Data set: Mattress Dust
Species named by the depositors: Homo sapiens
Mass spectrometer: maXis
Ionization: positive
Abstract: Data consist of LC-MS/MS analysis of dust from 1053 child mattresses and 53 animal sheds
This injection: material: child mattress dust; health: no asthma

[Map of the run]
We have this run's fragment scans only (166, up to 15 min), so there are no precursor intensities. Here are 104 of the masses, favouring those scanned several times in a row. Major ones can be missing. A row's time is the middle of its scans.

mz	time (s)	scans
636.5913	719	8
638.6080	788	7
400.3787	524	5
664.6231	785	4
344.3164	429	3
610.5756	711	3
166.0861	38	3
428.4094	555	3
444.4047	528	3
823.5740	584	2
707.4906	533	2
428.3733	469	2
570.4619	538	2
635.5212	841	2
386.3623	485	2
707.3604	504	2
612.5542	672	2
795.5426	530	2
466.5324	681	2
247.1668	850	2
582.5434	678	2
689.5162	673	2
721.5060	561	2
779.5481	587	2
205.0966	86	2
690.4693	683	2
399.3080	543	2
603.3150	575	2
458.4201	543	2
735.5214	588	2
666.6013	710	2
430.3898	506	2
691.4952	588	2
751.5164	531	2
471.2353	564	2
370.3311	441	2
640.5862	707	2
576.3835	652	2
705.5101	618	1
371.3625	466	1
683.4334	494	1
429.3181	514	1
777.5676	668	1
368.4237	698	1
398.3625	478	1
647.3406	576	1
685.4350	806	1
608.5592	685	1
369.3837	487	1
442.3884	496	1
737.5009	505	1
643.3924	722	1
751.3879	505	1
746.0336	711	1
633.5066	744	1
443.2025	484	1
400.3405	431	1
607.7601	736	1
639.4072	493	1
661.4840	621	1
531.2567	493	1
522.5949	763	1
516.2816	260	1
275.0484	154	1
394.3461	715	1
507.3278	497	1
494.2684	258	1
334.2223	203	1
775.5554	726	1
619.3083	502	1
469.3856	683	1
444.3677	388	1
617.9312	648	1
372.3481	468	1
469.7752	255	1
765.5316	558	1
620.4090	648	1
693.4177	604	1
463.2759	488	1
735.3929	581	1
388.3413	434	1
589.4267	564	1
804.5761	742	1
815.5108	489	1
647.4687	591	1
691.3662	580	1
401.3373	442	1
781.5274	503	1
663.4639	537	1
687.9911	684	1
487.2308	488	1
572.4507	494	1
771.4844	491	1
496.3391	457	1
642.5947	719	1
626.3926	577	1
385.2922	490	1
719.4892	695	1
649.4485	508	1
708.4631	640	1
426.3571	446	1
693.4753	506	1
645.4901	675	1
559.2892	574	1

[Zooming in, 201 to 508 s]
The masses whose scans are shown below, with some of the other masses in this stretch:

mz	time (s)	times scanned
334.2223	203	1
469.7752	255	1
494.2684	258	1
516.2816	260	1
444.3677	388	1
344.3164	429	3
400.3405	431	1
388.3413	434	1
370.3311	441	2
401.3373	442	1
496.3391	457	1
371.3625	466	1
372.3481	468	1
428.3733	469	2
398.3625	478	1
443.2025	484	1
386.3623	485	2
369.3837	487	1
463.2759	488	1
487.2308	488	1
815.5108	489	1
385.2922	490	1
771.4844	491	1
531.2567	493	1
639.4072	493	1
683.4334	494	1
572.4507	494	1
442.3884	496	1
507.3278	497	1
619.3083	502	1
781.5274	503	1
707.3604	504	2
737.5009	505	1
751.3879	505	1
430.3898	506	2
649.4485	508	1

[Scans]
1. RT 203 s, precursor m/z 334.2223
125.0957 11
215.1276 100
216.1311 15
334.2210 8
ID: Ranked ion formulas (unconfirmed): C16H32NO6+, score 0.65. Under C16H32NO6+: peaks explained: 215.1276 C11H19O4+, 125.0957 C8H13O+.

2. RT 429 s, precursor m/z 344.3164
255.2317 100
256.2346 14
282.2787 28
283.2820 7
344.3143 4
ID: Tentative composition C20H42NO3+. (p = 0.74).
Annotated peaks: 255.2317 = C16H31O2+ (loss of C4H11NO); 282.2787 = C18H36NO+ (loss of C2H6O2); 344.3143 = precursor

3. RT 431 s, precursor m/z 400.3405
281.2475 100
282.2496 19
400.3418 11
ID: Likely formula C23H46NO4 ([M]+, ion C23H46NO4+). (p = 0.96).
Annotated peaks: 281.2475 = C18H33O2+; 400.3418 = precursor
Structure candidates for C23H46NO4 [M]+, most likely first: 25% CCCCCCC=CCCCCCCCC(=O)OCC[N+](C)(CCO)CCO; 9% 2-[(3S)-3-acetyloxyhexadecanoyl]oxyethyl-trimethylazanium, CCCCCCCCCCCCCC(CC(=O)OCC[N+](C)(C)C)OC(C)=O; 66% none of these

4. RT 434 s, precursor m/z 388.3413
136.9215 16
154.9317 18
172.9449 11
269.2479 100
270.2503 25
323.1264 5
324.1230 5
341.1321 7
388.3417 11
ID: Likely formula C22H46NO4 ([M]+, ion C22H46NO4+). (p = 0.79).
Annotated peaks: 269.2479 = C17H33O2+; 388.3417 = precursor
Structure candidates for C22H46NO4 [M]+, most likely first: 16% CCCCCCCCCCCCCCC(=O)OCC[N+](C)(CCO)CCO (in silico); 3% CCCCCCCCCCCCCC(=O)OCCC[N+](C)(CCO)CCO (in silico); 81% none of these

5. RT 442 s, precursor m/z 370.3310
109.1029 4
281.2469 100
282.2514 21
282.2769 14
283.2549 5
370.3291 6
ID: Likely formula C22H44NO3 ([M]+, ion C22H44NO3+). (p = 0.81).
Annotated peaks: 109.1029 = C8H13+; 281.2469 = C18H33O2+ (loss of C4H11NO); 282.2769 = C18H36NO+ (loss of C4H8O2); 370.3291 = precursor
Structure candidates for C22H44NO3 [M]+, most likely first: 19% CCCCCCC=CCCCCCCCC(=O)OCC[N+](C)(C)CCO (in silico); 81% none of these

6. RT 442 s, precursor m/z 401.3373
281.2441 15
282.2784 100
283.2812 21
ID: Tentatively CCCCCCCCCCCCCCCC(=O)NCCN(CCO)CC(=O)O or a related isomer (C22H44N2O4, [M+H]+). (p = 0.63).
Annotated peaks: 281.2441 = C18H33O2+; 282.2784 = C18H36NO+

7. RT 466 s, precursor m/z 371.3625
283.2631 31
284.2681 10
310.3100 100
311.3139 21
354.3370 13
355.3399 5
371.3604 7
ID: Likely formula C22H46N2O2 ([M+H]+, ion C22H47N2O2+). (p = 0.99).
Annotated peaks: 283.2631 = C18H35O2+ (loss of C4H12N2); 310.3100 = C20H40NO+ (loss of C2H7NO); 354.3370 = C22H44NO2+ (loss of NH3); 371.3604 = precursor

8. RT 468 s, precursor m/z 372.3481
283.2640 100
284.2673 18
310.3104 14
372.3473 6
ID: Likely formula C22H45NO3 ([M+H]+, ion C22H46NO3+). (p = 0.82).
Annotated peaks: 283.2640 = C18H35O2+ (loss of C4H11NO); 310.3104 = C20H40NO+ (loss of C2H6O2); 372.3473 = precursor
Structure candidates for C22H46NO3 [M]+, most likely first: 11% 2-hexadecanoyloxyethyl-(2-hydroxyethyl)-dimethylazanium, CCCCCCCCCCCCCCCC(=O)OCC[N+](C)(C)CCO; 89% none of these

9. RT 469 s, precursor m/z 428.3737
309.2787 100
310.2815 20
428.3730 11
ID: Tentatively CCCCCCCCC=CCCCCCCCC(=O)OCC[N+](C)(CCO)CCO or a related isomer (C25H50NO4, [M]+). (p = 0.59).
Annotated peaks: 309.2787 = C20H37O2+; 428.3730 = precursor

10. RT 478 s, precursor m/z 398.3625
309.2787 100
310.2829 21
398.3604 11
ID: Tentatively CCCCCCCCC=CCCCCCCCC(=O)OCC[N+](C)(C)CCO or a related isomer (C24H48NO3, [M]+). (p = 0.58).
Annotated peaks: 309.2787 = C20H37O2+ (loss of C4H11NO); 398.3604 = precursor

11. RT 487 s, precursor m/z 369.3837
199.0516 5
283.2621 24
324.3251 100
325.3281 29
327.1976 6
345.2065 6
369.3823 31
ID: Tentative composition C23H49N2O+. A better scan would help confirm this. (p = 0.78).
Annotated peaks: 324.3251 = C21H42NO+ (loss of C2H7N); 369.3823 = precursor
Structure candidates for C23H48N2O [M+H]+, most likely first: 24% Stearamidopropyl dimethylamine, CCCCCCCCCCCCCCCCCC(=O)NCCCN(C)C; 12% N-[3-(dimethylamino)propyl]-16-methylheptadecanamide, CC(C)CCCCCCCCCCCCCCC(=O)NCCCN(C)C; 64% none of these

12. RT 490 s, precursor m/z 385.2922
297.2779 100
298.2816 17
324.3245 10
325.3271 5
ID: Not annotated.

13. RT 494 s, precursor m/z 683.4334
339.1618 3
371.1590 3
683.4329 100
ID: Tentatively Dereplicator Identification - 26-deoxylaidlomycin, CCC(=O)OC(C(C)C(=O)O)C(C)C1OC2(CCC(C)(C3CCC(C)(C4OC(C5OC(C)(O)C(C)CC5C)CC4C)O3)O2)CC(O)C1C (C37H62O11, [M+H]+). A better scan would help confirm this. (p = 0.60).
Annotated peaks: 371.1590 = C14H27O11+; 683.4329 = precursor
Structure candidates for C37H62O11 [M+H]+, most likely first: 60% Dereplicator Identification - 26-deoxylaidlomycin, CCC(=O)OC(C(C)C(=O)O)C(C)C1OC2(CCC(C)(C3CCC(C)(C4OC(C5OC(C)(O)C(C)CC5C)CC4C)O3)O2)CC(O)C1C; 3% CCC(=O)OC(C(C)C(=O)O)C(C)C1OC2(CCC1C)CCC(C)(C1CCC(C)(C3OC(C4OC(O)(CO)C(C)CC4C)CC3C)O1)O2 (in silico); 37% none of these

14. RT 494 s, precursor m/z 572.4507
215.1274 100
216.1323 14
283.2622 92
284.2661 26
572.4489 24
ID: Tentative composition C32H62NO7+. (p = 0.67).
Annotated peaks: 215.1274 = C11H19O4+; 283.2622 = C18H35O2+; 572.4489 = precursor
Structure candidates for C32H62NO7 [M]+, most likely first: 14% CCCCCCCCCCCCCCCC(=O)OCC[N+](C)(CCO)CCOC(=O)CCCCCCCC(=O)O (in silico); 86% none of these

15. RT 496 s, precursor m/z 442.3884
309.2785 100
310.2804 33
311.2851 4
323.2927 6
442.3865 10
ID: Tentative composition C26H52NO4+. Another ion of the same compound would help confirm this. (p = 0.59).
Annotated peaks: 309.2785 = C20H37O2+; 323.2927 = C21H39O2+; 442.3865 = precursor

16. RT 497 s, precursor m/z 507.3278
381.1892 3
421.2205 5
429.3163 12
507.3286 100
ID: Tentative composition C29H47O7+. A better scan would help confirm this.

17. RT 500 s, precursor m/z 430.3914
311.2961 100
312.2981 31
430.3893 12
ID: Tentatively bis(2-hydroxyethyl)-methyl-(2-octadecanoyloxyethyl)azanium, CCCCCCCCCCCCCCCCCC(=O)OCC[N+](C)(CCO)CCO or a related isomer (C25H52NO4, [M]+). (p = 0.62).
Annotated peaks: 311.2961 = C20H39O2+; 430.3893 = precursor

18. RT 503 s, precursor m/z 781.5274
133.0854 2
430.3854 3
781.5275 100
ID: Tentative composition C38H78NaO14+. Another ion of the same compound would help confirm this.

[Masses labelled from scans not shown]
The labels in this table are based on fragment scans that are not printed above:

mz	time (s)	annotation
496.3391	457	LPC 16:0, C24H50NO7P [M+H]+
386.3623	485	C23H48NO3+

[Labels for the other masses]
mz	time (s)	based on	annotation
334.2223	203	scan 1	unknown
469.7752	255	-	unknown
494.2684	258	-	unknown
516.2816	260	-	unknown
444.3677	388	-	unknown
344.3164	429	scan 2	tentatively C20H42NO3+
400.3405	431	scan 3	probably C23H46NO4 [M]+
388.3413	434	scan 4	probably C22H46NO4 [M]+
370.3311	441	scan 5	probably C22H44NO3 [M]+
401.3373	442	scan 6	tentatively CCCCCCCCCCCCCCCC(=O)NCCN(CCO)CC(=O)O or an isomer, C22H44N2O4 [M+H]+, usually a lab contaminant
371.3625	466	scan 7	probably C22H46N2O2 [M+H]+
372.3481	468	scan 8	probably C22H45NO3 [M+H]+
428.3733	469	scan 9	tentatively CCCCCCCCC=CCCCCCCCC(=O)OCC[N+](C)(CCO)CCO or an isomer, C25H50NO4 [M]+, usually a lab contaminant
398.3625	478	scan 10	tentatively CCCCCCCCC=CCCCCCCCC(=O)OCC[N+](C)(C)CCO or an isomer, C24H48NO3 [M]+, usually a lab contaminant
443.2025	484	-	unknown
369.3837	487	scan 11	tentatively C23H49N2O+
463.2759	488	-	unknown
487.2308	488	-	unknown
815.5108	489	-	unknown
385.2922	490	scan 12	unknown
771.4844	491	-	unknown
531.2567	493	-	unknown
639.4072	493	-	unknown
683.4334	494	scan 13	tentatively Dereplicator Identification - 26-deoxylaidlomycin, C37H62O11 [M+H]+
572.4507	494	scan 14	tentatively C32H62NO7+
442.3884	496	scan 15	tentatively C26H52NO4+
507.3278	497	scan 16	tentatively C29H47O7+
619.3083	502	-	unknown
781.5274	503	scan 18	tentatively C38H78NaO14+
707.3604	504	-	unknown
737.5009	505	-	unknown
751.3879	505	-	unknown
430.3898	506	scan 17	tentatively bis(2-hydroxyethyl)-methyl-(2-octadecanoyloxyethyl)azanium or an isomer, C25H52NO4 [M]+, usually a lab contaminant
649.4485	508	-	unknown